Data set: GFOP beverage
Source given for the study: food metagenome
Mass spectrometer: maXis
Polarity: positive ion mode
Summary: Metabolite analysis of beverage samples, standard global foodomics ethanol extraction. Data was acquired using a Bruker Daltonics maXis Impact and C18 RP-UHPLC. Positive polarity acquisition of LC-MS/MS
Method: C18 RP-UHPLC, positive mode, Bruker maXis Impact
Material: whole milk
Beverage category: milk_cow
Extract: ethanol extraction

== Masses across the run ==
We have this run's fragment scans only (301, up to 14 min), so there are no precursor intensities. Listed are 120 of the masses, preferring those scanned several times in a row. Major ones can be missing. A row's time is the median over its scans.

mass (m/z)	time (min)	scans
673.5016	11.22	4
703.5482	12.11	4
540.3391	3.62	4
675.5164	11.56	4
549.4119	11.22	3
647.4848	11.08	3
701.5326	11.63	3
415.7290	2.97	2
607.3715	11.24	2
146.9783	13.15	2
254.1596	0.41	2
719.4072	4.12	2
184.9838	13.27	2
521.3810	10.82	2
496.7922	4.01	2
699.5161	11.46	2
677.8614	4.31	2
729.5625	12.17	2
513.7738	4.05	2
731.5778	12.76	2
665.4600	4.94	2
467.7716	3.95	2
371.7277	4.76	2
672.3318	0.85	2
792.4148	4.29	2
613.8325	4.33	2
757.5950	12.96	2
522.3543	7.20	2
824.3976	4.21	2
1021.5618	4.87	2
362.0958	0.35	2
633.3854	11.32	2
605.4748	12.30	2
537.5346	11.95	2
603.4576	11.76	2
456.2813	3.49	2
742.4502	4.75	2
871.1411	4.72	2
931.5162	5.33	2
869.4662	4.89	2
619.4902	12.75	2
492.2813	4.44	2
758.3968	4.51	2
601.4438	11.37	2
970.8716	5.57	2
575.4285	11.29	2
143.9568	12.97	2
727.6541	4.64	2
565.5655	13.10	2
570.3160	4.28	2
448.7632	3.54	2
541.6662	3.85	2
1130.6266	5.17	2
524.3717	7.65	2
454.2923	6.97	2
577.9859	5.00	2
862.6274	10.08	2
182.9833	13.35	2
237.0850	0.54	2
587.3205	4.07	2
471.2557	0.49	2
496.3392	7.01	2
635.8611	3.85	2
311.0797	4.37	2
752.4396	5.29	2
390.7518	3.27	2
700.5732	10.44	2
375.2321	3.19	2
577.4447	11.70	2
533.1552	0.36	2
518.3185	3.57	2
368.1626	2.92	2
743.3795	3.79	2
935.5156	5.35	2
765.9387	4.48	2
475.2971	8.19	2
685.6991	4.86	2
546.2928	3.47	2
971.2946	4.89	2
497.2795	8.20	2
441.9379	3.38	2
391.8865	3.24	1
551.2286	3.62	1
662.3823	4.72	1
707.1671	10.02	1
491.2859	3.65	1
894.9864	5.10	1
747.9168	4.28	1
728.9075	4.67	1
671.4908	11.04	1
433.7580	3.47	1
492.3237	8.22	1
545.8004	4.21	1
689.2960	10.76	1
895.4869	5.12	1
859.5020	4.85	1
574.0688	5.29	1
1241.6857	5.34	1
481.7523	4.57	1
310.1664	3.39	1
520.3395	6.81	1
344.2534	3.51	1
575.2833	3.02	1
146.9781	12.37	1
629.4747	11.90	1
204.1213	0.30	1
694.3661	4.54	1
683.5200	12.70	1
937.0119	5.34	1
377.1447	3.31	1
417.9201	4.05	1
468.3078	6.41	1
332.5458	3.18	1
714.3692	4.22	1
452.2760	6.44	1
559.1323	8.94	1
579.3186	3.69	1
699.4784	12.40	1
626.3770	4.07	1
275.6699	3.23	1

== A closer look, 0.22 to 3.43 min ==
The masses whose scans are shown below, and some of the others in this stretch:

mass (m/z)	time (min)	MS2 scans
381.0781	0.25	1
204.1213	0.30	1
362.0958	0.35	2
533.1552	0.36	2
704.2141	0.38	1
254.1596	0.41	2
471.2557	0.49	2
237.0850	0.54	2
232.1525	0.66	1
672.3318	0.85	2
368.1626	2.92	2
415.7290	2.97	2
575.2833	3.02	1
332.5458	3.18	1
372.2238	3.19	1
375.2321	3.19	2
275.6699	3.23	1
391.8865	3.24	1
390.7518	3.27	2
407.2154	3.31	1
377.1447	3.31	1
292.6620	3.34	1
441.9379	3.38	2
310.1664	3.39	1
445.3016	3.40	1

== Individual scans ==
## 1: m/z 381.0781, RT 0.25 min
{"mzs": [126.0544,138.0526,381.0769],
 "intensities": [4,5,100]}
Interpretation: Ion formula C15H18NaO10+; adduct and structure open. This scan alone may not settle the call.

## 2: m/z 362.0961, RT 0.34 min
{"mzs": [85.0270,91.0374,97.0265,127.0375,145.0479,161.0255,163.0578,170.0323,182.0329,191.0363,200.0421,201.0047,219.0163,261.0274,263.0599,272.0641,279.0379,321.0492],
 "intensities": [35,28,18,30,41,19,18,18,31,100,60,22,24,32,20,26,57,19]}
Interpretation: Precursor loses C6H10O5 to 200.0421, C6H12O6 to 182.0329. Low-mass fragments fit 91.0374 C3H7O3+.

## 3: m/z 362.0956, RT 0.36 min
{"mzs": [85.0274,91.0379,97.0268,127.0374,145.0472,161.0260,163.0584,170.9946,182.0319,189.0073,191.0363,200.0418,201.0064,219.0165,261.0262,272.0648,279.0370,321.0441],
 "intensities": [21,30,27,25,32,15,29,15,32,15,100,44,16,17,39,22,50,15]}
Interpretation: Precursor loses C6H10O5 to 200.0418, C6H12O6 to 182.0319. Low-mass fragments fit 91.0379 C3H7O3+, 85.0274 C4H5O2+.

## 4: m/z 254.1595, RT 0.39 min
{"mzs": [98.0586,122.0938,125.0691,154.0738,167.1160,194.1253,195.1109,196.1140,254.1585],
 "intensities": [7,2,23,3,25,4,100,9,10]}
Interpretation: Tentatively Verpacamide A, NC(N)=NCCCC1NC(=O)C2CCCN2C1=O or a related isomer (C11H19N5O2, [M+H]+). Class: Carboxylic acids and derivatives.
Assigned peaks: 98.0586: C5H8NO+ loss of C6H12N4O; 125.0691: C6H9N2O+ loss of C5H11N3O; 167.1160: C9H15N2O+ loss of C2H5N3O; 195.1109: C10H15N2O2+ loss of CH5N3; 254.1585: C11H20N5O2+ precursor

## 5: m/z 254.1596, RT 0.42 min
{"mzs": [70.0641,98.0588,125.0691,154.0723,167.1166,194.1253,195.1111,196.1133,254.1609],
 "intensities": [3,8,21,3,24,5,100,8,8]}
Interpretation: Tentatively Verpacamide A, NC(N)=NCCCC1NC(=O)C2CCCN2C1=O or a related isomer (C11H19N5O2, [M+H]+). Class: Carboxylic acids and derivatives.
Assigned peaks: 98.0588: C5H8NO+ loss of C6H12N4O; 125.0691: C6H9N2O+ loss of C5H11N3O; 167.1166: C9H15N2O+ loss of C2H5N3O; 195.1111: C10H15N2O2+ loss of CH5N3; 254.1609: C11H20N5O2+ precursor

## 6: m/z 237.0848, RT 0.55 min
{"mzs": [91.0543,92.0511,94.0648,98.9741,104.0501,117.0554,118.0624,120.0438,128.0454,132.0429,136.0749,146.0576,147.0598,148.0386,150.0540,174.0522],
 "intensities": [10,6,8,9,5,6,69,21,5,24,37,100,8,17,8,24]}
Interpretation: Best structure, with high confidence: Formylkynurenine, NC(CC(=O)c1ccccc1NC=O)C(=O)O (C11H12N2O4, [M+H]+). Class: Organooxygen compounds.
Assigned peaks: 91.0543: C7H7+ loss of C4H6N2O4; 94.0648: C6H8N+ loss of C5H5NO4; 120.0438: C7H6NO+ loss of C4H7NO3; 132.0429: C8H6NO+ loss of C3H7NO3; 136.0749: C8H10NO+ loss of C3H3NO3; 148.0386: C8H6NO2+ loss of C3H7NO2; 150.0540: C8H8NO2+ loss of C3H5NO2
Ranked candidates for C11H12N2O4 [M+H]+: Formylkynurenine, NC(CC(=O)c1ccccc1NC=O)C(=O)O 97%; none of these 3%

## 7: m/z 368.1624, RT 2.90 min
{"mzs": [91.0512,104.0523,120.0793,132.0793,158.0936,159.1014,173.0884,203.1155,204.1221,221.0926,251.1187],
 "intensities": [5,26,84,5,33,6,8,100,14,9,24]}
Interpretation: Tentatively Phe-Met-Ala, CSCCC(NC(=O)C(N)Cc1ccccc1)C(=O)NC(C)C(=O)O or a related isomer (C17H25N3O4S, [M+H]+). Class: Carboxylic acids and derivatives.
Assigned peaks: 104.0523: C4H10NS+; 120.0793: C8H10N+; 132.0793: C9H10N+; 159.1014: C8H15O3+; 203.1155: C12H15N2O+ loss of C5H11NO3S; 204.1221: C9H18NO4+ loss of C8H8N2S; 221.0926: C8H17N2O3S+ loss of C9H9NO; 251.1187: C13H19N2OS+ loss of C4H7NO3

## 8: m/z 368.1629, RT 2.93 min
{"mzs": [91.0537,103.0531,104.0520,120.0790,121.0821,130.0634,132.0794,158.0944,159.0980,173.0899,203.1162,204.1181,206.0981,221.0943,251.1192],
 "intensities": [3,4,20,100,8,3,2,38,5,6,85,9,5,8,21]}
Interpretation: Tentatively Phe-Met-Ala, CSCCC(NC(=O)C(N)Cc1ccccc1)C(=O)NC(C)C(=O)O or a related isomer (C17H25N3O4S, [M+H]+). Class: Carboxylic acids and derivatives.
Assigned peaks: 103.0531: C8H7+; 104.0520: C4H10NS+; 120.0790: C8H10N+; 158.0944: C11H12N+; 173.0899: C7H13N2O3+ loss of C10H13NOS; 203.1162: C12H15N2O+ loss of C5H11NO3S; 206.0981: C12H16NS+ loss of C5H10N2O4; 251.1192: C13H19N2OS+ loss of C4H7NO3

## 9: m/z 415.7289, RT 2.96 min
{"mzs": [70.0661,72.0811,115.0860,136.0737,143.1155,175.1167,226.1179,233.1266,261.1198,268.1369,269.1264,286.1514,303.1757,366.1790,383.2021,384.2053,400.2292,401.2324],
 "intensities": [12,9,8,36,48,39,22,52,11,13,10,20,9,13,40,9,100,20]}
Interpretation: Low-mass fragments fit 115.0860 C5H11N2O+, 72.0811 C4H10N+.

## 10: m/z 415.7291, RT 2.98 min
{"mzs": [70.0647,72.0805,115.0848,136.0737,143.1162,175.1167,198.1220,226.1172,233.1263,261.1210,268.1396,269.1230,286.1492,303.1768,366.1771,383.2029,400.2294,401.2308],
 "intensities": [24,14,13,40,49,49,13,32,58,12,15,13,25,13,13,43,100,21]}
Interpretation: Low-mass fragments fit 115.0848 C5H11N2O+, 72.0805 C4H10N+, 70.0647 C4H8N+. Commonly read as 70.0647 (proline immonium), though other structures fit.

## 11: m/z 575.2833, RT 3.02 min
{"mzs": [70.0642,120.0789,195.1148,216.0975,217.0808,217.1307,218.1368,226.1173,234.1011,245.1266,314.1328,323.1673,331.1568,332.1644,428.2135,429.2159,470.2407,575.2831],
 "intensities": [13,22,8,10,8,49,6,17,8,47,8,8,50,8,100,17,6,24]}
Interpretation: Likely NC(=O)CCC(NC(=O)C1CCCN1C(=O)C1CCCN1C(=O)C(N)Cc1ccccc1)C(=O)NC(CO)C(=O)O or a close isomer (C27H38N6O8, [M+H]+). Class: Polypeptides.
Assigned peaks: 70.0642: C4H8N+; 120.0789: C8H10N+; 195.1148: C15H15+; 226.1173: C10H16N3O3+; 234.1011: C15H12N3+; 245.1266: C14H17N2O2+; 314.1328: C13H20N3O6+; 332.1644: C22H22NO2+; 575.2831: C27H39N6O8+ precursor

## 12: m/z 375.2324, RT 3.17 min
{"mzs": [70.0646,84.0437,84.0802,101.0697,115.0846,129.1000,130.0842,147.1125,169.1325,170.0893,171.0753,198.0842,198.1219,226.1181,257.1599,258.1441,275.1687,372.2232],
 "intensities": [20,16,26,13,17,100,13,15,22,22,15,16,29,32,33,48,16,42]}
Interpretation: Low-mass fragments fit 101.0697 C4H9N2O+, 84.0802 C5H10N+, 84.0437 C4H6NO+, 70.0646 C4H8N+. Commonly read as 84.0802 (lysine or pipecolate immonium), 84.0437 (glutamate or glutamine fragment), 70.0646 (proline immonium), though other structures fit.

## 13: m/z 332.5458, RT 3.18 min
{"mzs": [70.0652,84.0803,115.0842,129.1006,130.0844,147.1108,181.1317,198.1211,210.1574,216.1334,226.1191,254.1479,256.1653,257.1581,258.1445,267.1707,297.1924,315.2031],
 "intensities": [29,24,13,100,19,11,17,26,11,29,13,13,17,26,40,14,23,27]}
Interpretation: Low-mass fragments fit 84.0803 C5H10N+, 70.0652 C4H8N+. Commonly read as 84.0803 (lysine or pipecolate immonium), 70.0652 (proline immonium), though other structures fit.

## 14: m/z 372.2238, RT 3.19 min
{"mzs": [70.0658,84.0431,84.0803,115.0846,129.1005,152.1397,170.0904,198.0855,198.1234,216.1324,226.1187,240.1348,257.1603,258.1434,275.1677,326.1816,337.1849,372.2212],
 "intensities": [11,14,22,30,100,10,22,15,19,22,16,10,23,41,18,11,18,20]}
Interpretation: Best ion formula, uncertain: C16H30N5O5+.
Assigned peaks: 84.0431: C4H6NO+; 84.0803: C5H10N+; 129.1005: C6H13N2O+; 170.0904: C7H12N3O2+; 198.0855: C8H12N3O3+ loss of C8H18N2O2; 216.1324: C9H18N3O3+ loss of C7H12N2O2; 258.1434: C11H20N3O4+ loss of C5H10N2O; 275.1677: C11H23N4O4+ loss of C5H7NO; 337.1849: C16H25N4O4+ loss of H2O + NH3; 372.2212: C16H30N5O5+ precursor
Ranked candidates for C16H29N5O5 [M+H]+: prolylglutaminyllysine, NCCCCC(NC(=O)C(CCC(N)=O)NC(=O)C1CCCN1)C(=O)O 16%; Gln-Pro-Lys, NCCCCC(NC(=O)C1CCCN1C(=O)C(N)CCC(N)=O)C(=O)O 5%; Pro-Lys-Gln, NCCCCC(NC(=O)C1CCCN1)C(=O)NC(CCC(N)=O)C(=O)O 4%; none of these 75%

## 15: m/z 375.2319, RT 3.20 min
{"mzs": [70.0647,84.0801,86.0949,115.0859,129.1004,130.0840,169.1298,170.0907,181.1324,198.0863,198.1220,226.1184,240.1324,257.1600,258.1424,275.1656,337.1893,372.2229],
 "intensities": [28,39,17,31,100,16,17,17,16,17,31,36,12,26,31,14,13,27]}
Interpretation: Low-mass fragments fit 170.0907 C7H12N3O2+, 115.0859 C5H11N2O+, 86.0949 C5H12N+, 84.0801 C5H10N+, 70.0647 C4H8N+. Commonly read as 86.0949 (leucine or isoleucine immonium), 84.0801 (lysine or pipecolate immonium), 70.0647 (proline immonium), though other structures fit.

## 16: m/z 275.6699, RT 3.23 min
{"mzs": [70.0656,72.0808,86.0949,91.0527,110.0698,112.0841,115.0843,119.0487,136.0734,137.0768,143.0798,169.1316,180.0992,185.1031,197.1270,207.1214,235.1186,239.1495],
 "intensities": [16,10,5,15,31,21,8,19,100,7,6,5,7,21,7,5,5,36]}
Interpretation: Low-mass fragments fit 72.0808 C4H10N+, 70.0656 C4H8N+. Commonly read as 70.0656 (proline immonium), though other structures fit.

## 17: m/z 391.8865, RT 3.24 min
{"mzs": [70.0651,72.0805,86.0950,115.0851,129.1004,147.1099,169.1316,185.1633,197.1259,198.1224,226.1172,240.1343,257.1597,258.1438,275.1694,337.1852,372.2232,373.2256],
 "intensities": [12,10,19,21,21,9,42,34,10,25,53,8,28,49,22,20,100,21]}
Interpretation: Low-mass fragments fit 115.0851 C5H11N2O+, 86.0950 C5H12N+, 72.0805 C4H10N+, 70.0651 C4H8N+. Commonly read as 86.0950 (leucine or isoleucine immonium), though other structures fit.

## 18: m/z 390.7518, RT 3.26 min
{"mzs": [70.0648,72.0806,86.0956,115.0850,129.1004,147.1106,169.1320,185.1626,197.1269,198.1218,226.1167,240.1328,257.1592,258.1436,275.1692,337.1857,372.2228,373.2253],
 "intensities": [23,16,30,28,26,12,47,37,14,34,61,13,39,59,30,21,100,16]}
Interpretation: Low-mass fragments fit 115.0850 C5H11N2O+, 86.0956 C5H12N+, 72.0806 C4H10N+, 70.0648 C4H8N+. Commonly read as 86.0956 (leucine or isoleucine immonium), 70.0648 (proline immonium), though other structures fit.

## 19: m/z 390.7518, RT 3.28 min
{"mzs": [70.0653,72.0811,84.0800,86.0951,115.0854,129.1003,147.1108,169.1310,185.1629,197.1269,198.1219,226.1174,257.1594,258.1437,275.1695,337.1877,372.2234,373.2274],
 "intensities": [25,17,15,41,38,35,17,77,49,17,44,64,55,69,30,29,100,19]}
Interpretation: Low-mass fragments fit 147.1108 C6H15N2O2+, 115.0854 C5H11N2O+, 86.0951 C5H12N+, 84.0800 C5H10N+, 72.0811 C4H10N+, 70.0653 C4H8N+. Commonly read as 86.0951 (leucine or isoleucine immonium), 70.0653 (proline immonium), though other structures fit.

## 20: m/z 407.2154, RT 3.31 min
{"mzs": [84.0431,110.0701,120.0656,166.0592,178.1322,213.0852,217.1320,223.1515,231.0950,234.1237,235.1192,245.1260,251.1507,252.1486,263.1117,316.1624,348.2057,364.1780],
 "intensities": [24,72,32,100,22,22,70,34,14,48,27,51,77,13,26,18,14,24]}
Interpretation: Low-mass fragments fit 120.0656 C4H10NO3+, 110.0701 C5H8N3+, 84.0431 C4H6NO+. Commonly read as 110.0701 (histidine immonium), 84.0431 (glutamate or glutamine fragment), though other structures fit.

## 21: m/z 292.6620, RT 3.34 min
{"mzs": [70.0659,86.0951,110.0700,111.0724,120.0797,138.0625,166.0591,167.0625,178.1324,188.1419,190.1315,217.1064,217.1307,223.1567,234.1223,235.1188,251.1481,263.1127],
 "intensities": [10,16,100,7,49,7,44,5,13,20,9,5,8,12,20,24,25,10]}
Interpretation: Low-mass fragments fit 86.0951 C5H12N+. Commonly read as 86.0951 (leucine or isoleucine immonium), though other structures fit.

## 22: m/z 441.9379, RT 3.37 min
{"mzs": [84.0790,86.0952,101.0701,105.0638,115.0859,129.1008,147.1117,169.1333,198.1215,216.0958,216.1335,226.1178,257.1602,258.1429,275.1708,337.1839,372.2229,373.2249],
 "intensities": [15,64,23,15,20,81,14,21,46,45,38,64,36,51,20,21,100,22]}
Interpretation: Low-mass fragments fit 169.1333 C9H17N2O+, 147.1117 C6H15N2O2+, 115.0859 C5H11N2O+, 101.0701 C4H9N2O+, 86.0952 C5H12N+. Commonly read as 86.0952 (leucine or isoleucine immonium), though other structures fit.

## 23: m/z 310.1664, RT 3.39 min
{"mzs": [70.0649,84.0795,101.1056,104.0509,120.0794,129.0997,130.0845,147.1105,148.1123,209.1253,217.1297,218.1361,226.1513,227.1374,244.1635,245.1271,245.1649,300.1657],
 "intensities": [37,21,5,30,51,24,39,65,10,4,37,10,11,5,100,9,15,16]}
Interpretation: Low-mass fragments fit 120.0794 C8H10N+, 101.1056 C5H13N2+, 84.0795 C5H10N+, 70.0649 C4H8N+. Commonly read as 120.0794 (phenylalanine immonium), 84.0795 (lysine or pipecolate immonium), 70.0649 (proline immonium), though other structures fit.

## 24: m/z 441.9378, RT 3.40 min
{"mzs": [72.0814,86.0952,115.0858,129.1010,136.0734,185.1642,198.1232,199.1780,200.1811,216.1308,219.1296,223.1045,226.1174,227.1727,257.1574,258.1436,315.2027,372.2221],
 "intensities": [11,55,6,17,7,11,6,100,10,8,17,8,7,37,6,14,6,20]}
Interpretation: Low-mass fragments fit 115.0858 C5H11N2O+, 86.0952 C5H12N+. Commonly read as 86.0952 (leucine or isoleucine immonium), though other structures fit.

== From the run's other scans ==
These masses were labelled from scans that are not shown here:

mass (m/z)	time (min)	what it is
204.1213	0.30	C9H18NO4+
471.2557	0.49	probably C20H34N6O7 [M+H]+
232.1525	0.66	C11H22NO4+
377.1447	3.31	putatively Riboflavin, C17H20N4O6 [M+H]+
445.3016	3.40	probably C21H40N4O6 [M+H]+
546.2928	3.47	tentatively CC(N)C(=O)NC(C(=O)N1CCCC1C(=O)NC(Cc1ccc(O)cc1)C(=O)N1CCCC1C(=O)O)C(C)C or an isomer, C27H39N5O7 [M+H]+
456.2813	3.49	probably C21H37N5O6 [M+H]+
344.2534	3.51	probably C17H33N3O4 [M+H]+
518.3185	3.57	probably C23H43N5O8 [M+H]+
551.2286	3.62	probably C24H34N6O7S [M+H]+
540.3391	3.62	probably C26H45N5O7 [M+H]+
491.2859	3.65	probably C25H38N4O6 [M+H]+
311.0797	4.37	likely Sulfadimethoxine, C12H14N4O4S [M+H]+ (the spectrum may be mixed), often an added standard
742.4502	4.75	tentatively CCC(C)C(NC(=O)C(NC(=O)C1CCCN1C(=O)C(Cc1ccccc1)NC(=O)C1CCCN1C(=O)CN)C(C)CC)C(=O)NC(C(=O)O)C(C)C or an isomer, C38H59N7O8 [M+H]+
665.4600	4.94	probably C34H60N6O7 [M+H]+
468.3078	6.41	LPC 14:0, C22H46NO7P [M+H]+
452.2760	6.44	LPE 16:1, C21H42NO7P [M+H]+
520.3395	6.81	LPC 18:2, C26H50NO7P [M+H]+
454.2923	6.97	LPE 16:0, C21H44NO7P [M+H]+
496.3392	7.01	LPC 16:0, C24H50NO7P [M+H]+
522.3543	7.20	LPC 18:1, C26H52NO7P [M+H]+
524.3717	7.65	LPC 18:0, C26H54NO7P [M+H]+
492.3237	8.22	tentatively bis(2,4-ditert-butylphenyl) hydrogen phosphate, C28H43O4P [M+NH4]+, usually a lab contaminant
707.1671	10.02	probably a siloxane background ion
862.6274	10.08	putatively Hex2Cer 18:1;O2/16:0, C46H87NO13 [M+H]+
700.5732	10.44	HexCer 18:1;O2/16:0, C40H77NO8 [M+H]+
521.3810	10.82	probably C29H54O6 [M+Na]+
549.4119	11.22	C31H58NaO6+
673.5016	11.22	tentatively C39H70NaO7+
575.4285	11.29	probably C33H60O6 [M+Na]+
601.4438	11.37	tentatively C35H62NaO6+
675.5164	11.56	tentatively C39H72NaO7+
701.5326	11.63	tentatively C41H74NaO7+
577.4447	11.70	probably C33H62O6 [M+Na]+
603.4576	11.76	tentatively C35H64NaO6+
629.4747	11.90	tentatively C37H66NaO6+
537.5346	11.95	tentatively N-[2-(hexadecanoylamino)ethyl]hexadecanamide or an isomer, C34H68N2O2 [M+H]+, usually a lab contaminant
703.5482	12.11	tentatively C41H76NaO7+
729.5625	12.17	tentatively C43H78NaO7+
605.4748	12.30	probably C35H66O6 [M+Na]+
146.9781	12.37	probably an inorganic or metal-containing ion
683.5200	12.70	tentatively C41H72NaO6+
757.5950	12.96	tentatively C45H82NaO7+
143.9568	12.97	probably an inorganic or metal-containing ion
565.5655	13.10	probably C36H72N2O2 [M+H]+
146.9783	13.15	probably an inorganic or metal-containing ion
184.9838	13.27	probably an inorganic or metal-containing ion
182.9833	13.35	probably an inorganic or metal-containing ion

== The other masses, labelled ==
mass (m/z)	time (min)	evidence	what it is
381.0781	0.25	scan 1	probably C15H18NaO10+
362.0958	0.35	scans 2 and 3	not assigned
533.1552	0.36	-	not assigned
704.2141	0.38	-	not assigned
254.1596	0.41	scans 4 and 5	tentatively Verpacamide A or an isomer, C11H19N5O2 [M+H]+
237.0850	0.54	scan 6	Formylkynurenine, C11H12N2O4 [M+H]+
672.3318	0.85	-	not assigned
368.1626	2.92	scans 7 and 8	tentatively Phe-Met-Ala or an isomer, C17H25N3O4S [M+H]+
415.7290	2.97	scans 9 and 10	not assigned
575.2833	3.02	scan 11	likely NC(=O)CCC(NC(=O)C1CCCN1C(=O)C1CCCN1C(=O)C(N)Cc1ccccc1)C(=O)NC(CO)C(=O)O or an isomer, C27H38N6O8 [M+H]+
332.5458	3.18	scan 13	not assigned
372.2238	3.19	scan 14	tentatively C16H30N5O5+
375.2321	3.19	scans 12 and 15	not assigned
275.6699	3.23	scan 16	not assigned
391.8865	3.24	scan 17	not assigned
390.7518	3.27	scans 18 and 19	not assigned
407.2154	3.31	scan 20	not assigned
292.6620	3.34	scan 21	not assigned
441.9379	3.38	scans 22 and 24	not assigned
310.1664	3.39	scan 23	not assigned
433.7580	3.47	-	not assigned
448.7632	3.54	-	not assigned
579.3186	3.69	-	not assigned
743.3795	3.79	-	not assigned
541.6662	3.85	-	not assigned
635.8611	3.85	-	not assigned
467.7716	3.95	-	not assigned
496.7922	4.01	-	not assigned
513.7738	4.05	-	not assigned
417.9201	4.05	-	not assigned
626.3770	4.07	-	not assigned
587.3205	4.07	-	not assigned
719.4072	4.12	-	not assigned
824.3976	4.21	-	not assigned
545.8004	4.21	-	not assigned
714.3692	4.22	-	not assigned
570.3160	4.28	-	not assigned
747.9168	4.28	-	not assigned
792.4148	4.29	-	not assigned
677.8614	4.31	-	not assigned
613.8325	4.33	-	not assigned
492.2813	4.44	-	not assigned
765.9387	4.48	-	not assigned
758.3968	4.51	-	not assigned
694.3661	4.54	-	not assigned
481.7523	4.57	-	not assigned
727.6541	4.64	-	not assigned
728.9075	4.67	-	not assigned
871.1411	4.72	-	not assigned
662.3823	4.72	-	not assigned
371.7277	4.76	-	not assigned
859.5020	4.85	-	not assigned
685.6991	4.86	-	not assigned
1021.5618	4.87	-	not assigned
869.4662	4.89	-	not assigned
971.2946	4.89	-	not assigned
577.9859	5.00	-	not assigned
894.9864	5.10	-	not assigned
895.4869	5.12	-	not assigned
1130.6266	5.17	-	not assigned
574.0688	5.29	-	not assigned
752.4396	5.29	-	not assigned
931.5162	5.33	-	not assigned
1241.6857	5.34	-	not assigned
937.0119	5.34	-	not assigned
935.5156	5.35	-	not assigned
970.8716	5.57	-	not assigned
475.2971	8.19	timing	probably [M+H]+ of the molecule that gives 492.3237 (C28H43O4P), usually a lab contaminant
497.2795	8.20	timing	probably [M+Na]+ of the molecule that gives 492.3237 (C28H43O4P), usually a lab contaminant
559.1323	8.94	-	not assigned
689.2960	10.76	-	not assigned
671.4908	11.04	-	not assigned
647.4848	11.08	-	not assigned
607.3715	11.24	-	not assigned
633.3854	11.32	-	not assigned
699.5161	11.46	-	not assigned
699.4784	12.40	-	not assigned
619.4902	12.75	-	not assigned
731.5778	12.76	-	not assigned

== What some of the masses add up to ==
- At 8.22 min, 3 masses probably come from one molecule, tentatively bis(2,4-ditert-butylphenyl) hydrogen phosphate (C28H43O4P), usually a lab contaminant: 492.3237 [M+NH4]+, 475.2971 [M+H]+ and 497.2795 [M+Na]+.